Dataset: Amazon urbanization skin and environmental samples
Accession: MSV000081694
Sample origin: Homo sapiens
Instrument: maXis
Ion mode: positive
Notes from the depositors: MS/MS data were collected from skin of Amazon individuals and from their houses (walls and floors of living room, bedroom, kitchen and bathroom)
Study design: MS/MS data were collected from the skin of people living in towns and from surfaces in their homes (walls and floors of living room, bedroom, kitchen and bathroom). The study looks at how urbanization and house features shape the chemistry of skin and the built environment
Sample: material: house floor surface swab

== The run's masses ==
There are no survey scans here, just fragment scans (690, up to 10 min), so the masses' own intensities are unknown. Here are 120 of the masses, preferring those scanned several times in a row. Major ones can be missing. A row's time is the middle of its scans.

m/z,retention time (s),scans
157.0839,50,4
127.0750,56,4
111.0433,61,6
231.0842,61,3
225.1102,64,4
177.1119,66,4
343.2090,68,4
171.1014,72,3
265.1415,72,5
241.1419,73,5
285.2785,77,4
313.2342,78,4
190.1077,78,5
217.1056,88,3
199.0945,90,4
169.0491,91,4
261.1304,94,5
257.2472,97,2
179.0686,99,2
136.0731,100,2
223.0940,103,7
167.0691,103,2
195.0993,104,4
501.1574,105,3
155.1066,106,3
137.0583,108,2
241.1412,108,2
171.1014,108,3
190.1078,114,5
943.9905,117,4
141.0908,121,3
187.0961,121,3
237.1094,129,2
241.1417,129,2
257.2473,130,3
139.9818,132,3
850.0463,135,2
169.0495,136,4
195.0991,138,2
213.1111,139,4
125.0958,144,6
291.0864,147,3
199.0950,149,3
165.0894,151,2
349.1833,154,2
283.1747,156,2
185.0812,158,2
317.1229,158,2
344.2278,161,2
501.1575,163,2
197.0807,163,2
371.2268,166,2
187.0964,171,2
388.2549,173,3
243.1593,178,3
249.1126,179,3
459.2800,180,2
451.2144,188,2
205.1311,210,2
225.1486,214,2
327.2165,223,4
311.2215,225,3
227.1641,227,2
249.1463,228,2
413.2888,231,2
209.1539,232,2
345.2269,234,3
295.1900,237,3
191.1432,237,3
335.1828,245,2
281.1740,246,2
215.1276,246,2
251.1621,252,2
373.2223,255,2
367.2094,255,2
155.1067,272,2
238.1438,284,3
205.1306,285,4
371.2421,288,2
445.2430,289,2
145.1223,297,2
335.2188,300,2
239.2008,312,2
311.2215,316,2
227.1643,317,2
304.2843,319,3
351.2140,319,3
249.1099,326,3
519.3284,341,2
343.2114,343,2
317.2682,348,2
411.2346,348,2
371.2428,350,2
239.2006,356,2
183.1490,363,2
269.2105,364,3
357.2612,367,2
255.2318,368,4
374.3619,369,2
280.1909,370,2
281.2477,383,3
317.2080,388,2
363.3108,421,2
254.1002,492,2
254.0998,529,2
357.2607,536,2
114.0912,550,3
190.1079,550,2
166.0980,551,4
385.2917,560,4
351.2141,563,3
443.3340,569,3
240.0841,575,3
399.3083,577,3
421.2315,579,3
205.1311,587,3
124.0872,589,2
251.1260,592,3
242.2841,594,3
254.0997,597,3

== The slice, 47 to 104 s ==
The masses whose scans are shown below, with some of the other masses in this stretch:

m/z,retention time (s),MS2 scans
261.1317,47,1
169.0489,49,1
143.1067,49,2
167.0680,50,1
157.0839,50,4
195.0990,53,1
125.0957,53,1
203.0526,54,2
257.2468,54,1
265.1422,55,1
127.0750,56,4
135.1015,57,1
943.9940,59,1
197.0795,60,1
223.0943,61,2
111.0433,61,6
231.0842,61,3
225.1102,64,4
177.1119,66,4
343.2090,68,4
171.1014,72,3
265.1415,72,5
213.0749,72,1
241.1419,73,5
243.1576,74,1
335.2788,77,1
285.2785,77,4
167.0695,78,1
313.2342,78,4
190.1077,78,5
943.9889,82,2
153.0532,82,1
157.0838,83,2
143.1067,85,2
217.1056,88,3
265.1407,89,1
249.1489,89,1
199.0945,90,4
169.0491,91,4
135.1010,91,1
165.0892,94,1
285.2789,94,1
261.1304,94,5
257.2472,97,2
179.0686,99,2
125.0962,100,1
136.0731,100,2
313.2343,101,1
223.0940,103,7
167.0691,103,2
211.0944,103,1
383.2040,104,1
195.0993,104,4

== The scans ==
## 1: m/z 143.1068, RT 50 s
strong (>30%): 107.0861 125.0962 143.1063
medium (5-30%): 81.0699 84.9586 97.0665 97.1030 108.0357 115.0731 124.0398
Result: The ion is C8H15O2+. (p = 0.99).
Fragment ions: m/z 81.0699 C6H9+ (C2H6O2 lost); m/z 107.0861 C8H11+ (2 H2O lost); m/z 125.0962 C8H13O+ (H2O lost); m/z 143.1063 precursor
Ranked candidates for C8H14O2 [M+H]+: 4,6-dimethyloxepan-2-one, CC1COC(=O)CC(C)C1 (17%); CCCC1CCCC(=O)O1 (14%); 6,7-dimethyloxepan-2-one, CC1CCCC(=O)OC1C (5%); 7-ethyloxepan-2-one, CCC1CCCCC(=O)O1 (4%); none of these (60%)

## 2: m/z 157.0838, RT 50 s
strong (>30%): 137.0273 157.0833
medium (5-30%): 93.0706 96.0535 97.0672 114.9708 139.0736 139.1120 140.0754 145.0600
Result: The ion is C6H14NaO3+. This ion alone may not settle the call.

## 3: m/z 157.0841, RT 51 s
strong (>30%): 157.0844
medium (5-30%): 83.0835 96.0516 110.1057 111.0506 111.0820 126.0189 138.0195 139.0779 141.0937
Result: Ion formula probably C6H14NaO3+. This ion alone may not settle the call.

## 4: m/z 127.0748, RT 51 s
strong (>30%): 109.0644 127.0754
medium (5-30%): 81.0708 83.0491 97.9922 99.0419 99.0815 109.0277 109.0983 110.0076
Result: Losses from the precursor: H2O to 109.0644. By mass alone: 99.0815 C6H11O+, 81.0708 C6H9+. Formula: undetermined. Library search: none.

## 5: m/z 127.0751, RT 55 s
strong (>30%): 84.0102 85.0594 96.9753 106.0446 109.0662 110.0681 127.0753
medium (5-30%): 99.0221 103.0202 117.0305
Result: Likely formula C7H10O2 ([M+H]+, ion C7H11O2+). Much of the strong signal is not assigned to this ion.

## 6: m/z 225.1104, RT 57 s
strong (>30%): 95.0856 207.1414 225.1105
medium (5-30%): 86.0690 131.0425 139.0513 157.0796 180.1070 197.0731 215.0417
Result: By mass alone: 95.0856 C7H11+. Formula: undetermined. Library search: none.

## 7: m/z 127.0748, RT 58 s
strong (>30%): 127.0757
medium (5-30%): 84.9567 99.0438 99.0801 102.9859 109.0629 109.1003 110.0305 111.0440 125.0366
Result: Ion formula probably C7H11O2+.

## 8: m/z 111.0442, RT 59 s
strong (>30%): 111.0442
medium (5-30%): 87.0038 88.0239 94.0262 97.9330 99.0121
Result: Ion formula probably C6H7O2+.

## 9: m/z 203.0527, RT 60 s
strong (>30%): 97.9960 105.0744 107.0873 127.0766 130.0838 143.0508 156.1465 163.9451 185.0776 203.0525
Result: Formula: undetermined. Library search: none.

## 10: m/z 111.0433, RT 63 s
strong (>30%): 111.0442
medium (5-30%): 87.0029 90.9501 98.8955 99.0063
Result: Ion formula probably C6H7O2+. A better scan would help confirm this.

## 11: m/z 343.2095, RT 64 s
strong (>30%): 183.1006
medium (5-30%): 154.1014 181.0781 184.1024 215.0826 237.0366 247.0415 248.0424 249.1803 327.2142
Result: Ion formula probably C16H32NaO6+. Much of the strong signal is not assigned to this ion.

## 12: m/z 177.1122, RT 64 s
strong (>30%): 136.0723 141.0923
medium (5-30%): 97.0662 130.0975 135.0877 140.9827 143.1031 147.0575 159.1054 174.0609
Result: Likely formula C8H16O4 ([M+H]+, ion C8H17O4+).

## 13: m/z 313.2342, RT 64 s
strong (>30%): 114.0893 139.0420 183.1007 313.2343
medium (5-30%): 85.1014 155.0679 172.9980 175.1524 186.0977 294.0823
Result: By mass alone: 85.1014 C6H13+. Formula: undetermined. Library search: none.

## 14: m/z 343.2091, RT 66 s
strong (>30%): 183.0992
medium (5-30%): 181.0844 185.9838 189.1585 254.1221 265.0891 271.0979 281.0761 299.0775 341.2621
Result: Ion formula probably C16H32NaO6+. (p = 0.59).
Fragment ions: m/z 181.0844 C8H14NaO3+; m/z 183.0992 C8H16NaO3+

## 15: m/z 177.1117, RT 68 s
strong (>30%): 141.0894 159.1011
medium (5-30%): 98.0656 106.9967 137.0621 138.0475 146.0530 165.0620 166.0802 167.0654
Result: Likely formula C8H16O4 ([M+H]+, ion C8H17O4+). Much of the strong signal is not assigned to this ion.

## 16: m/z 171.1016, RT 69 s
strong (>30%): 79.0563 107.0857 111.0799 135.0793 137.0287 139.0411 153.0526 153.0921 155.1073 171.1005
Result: Likely formula C9H14O3 ([M+H]+, ion C9H15O3+). Much of the strong signal is not assigned to this ion.

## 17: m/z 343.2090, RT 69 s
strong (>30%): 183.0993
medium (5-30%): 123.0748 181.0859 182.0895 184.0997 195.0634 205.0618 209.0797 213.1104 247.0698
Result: Ion formula probably C16H32NaO6+. (p = 0.66).
Fragment ions: m/z 181.0859 C10H13O3+; m/z 183.0993 C8H16NaO3+; m/z 213.1104 C9H18NaO4+

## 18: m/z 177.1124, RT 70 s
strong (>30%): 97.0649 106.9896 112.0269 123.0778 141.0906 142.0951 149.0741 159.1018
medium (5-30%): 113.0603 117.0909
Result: Likely formula C8H16O4 ([M+H]+, ion C8H17O4+).

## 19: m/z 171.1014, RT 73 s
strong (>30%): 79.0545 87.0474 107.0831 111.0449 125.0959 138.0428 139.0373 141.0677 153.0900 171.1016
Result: Likely formula C9H14O3 ([M+H]+, ion C9H15O3+). Much of the strong signal is not assigned to this ion.

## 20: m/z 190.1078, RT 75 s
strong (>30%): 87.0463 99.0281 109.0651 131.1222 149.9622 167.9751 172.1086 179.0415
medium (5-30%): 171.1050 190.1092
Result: Ion formula probably C8H16NO4+. Much of the strong signal is not assigned to this ion.

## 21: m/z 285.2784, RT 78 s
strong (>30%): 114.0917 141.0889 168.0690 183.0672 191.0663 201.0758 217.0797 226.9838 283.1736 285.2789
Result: Ion formula probably C18H37O2+. Much of the strong signal is not assigned to this ion.

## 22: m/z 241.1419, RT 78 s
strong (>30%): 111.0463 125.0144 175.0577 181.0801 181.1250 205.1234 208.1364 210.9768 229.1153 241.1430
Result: Ion formula probably C13H21O4+. The call may need more than this one scan. Much of the strong signal is not assigned to this ion.

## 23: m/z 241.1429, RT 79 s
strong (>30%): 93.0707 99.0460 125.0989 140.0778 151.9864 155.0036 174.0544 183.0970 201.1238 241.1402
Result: By mass alone: 93.0707 C7H9+. Formula: undetermined. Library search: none.

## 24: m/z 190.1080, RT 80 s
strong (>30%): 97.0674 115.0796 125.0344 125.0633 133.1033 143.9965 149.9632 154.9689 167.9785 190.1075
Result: Ion formula probably C8H16NO4+. A better scan would help confirm this. Much of the strong signal is not assigned to this ion.

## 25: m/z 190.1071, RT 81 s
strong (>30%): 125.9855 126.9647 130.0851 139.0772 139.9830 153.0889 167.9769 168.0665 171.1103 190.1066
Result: Ion formula probably C8H16NO4+. Much of the strong signal is not assigned to this ion.

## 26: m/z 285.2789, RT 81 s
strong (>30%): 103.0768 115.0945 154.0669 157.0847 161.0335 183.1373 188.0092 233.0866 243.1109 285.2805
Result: Ion formula probably C18H37O2+. Much of the strong signal is not assigned to this ion.

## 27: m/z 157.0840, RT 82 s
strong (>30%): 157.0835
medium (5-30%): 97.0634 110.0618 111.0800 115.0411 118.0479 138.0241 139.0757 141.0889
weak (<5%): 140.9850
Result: Ion formula probably C6H14NaO3+. This ion alone may not settle the call.

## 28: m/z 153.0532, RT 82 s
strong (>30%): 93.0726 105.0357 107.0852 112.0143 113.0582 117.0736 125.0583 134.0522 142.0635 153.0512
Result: Losses from the precursor: CO to 125.0583. Formula: undetermined. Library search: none.

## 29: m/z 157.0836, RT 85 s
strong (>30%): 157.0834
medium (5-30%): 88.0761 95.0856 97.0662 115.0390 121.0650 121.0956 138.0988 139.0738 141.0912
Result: The ion is C6H14NaO3+. This ion alone may not settle the call.

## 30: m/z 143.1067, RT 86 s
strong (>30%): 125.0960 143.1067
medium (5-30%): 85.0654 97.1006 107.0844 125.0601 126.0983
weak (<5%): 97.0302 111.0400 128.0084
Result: The ion is C8H15O2+. A better scan would help confirm this. (p = 0.98).
Fragment ions: m/z 85.0654 C5H9O+ (C3H6O lost); m/z 97.1006 C7H13+ (CH2O2 lost); m/z 107.0844 C8H11+ (2 H2O lost); m/z 125.0960 C8H13O+ (H2O lost); m/z 143.1067 precursor
Ranked candidates for C8H14O2 [M+H]+: CCCC1CCCC(=O)O1 (26%); 4,6,6-trimethyl-2,3-dihydropyran-2-ol, CC1=CC(C)(C)OC(O)C1 (6%); gamma-Octanolactone, CCCCC1CCC(=O)O1 (4%); 7-ethyloxepan-2-one, CCC1CCCCC(=O)O1 (4%); none of these (60%)

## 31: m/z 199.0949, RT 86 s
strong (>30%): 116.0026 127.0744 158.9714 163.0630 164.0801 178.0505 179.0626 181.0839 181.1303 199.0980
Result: Losses from the precursor: H2O to 181.0839. Formula: undetermined. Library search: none.

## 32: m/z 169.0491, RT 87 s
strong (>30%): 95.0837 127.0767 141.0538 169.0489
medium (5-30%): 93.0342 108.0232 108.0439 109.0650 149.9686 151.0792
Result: Ion formula probably C8H9O4+. Much of the strong signal is not assigned to this ion.

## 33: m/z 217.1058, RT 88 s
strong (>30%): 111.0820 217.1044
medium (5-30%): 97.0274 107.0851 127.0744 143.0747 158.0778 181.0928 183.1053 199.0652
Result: By mass alone: 107.0851 C8H11+. Formula: undetermined. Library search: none.

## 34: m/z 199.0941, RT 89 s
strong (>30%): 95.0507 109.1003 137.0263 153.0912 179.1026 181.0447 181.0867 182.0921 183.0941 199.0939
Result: Ion formula probably C8H16NaO4+. This ion alone may not settle the call.

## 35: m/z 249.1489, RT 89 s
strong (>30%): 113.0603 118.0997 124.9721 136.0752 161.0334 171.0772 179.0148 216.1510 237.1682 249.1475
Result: Ion formula probably C15H21O3+. Much of the strong signal is not assigned to this ion.

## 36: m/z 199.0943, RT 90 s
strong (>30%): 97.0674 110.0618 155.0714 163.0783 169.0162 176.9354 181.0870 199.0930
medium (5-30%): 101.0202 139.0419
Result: Ion formula probably C8H16NaO4+. This ion alone may not settle the call. Much of the strong signal is not assigned to this ion.

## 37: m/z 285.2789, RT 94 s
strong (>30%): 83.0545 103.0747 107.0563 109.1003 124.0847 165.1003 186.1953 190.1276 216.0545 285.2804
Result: Ion formula probably C18H37O2+. Much of the strong signal is not assigned to this ion.

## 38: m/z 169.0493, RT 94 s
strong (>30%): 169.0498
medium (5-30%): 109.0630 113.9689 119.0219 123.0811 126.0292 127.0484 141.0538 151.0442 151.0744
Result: Ion formula probably C8H9O4+.

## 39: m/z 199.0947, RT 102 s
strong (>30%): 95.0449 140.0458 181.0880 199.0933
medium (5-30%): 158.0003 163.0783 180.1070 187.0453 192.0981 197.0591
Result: Ion formula probably C8H16NaO4+. This ion alone may not settle the call. Much of the strong signal is not assigned to this ion.

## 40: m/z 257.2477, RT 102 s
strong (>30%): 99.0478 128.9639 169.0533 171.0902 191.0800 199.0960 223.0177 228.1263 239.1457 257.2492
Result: Ion formula probably C16H33O2+. Much of the strong signal is not assigned to this ion.

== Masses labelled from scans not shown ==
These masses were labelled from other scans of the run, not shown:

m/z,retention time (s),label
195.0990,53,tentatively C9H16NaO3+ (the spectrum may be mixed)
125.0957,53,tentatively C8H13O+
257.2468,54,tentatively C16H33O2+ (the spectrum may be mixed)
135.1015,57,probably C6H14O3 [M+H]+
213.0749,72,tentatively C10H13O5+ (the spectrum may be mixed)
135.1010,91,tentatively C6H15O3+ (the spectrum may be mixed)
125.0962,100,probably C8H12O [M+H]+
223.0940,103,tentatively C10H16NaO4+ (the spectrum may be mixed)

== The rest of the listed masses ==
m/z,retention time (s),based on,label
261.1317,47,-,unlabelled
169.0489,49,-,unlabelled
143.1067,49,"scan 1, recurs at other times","C8H15O2+ (perhaps background, or a peak's tail)"
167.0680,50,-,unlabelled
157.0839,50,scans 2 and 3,probably C6H14NaO3+
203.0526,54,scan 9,unlabelled
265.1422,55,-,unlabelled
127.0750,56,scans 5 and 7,probably C7H10O2 [M+H]+ (the spectrum may be mixed)
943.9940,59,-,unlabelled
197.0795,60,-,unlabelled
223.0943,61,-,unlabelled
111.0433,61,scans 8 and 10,tentatively C6H7O2+
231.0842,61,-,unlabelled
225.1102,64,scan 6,unlabelled
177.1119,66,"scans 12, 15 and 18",probably C8H16O4 [M+H]+
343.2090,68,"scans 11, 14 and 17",tentatively C16H32NaO6+ (the spectrum may be mixed)
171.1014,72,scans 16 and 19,probably C9H14O3 [M+H]+ (the spectrum may be mixed)
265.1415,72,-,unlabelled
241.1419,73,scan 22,tentatively C13H21O4+ (the spectrum may be mixed)
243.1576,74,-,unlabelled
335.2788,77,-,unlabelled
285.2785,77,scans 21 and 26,tentatively C18H37O2+ (the spectrum may be mixed)
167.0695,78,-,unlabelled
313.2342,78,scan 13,unlabelled
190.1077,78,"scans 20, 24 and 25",tentatively C8H16NO4+ (the spectrum may be mixed)
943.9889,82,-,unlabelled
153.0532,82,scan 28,unlabelled
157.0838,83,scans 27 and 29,tentatively C6H14NaO3+
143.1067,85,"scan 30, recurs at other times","probably C8H15O2+ (perhaps background, or a peak's tail)"
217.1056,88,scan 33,unlabelled
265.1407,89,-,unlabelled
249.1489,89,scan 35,tentatively C15H21O3+ (the spectrum may be mixed)
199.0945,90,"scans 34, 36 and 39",tentatively C8H16NaO4+
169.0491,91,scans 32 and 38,tentatively C8H9O4+ (the spectrum may be mixed)
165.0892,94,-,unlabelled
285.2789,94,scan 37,tentatively C18H37O2+ (the spectrum may be mixed)
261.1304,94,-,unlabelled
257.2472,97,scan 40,tentatively C16H33O2+ (the spectrum may be mixed)
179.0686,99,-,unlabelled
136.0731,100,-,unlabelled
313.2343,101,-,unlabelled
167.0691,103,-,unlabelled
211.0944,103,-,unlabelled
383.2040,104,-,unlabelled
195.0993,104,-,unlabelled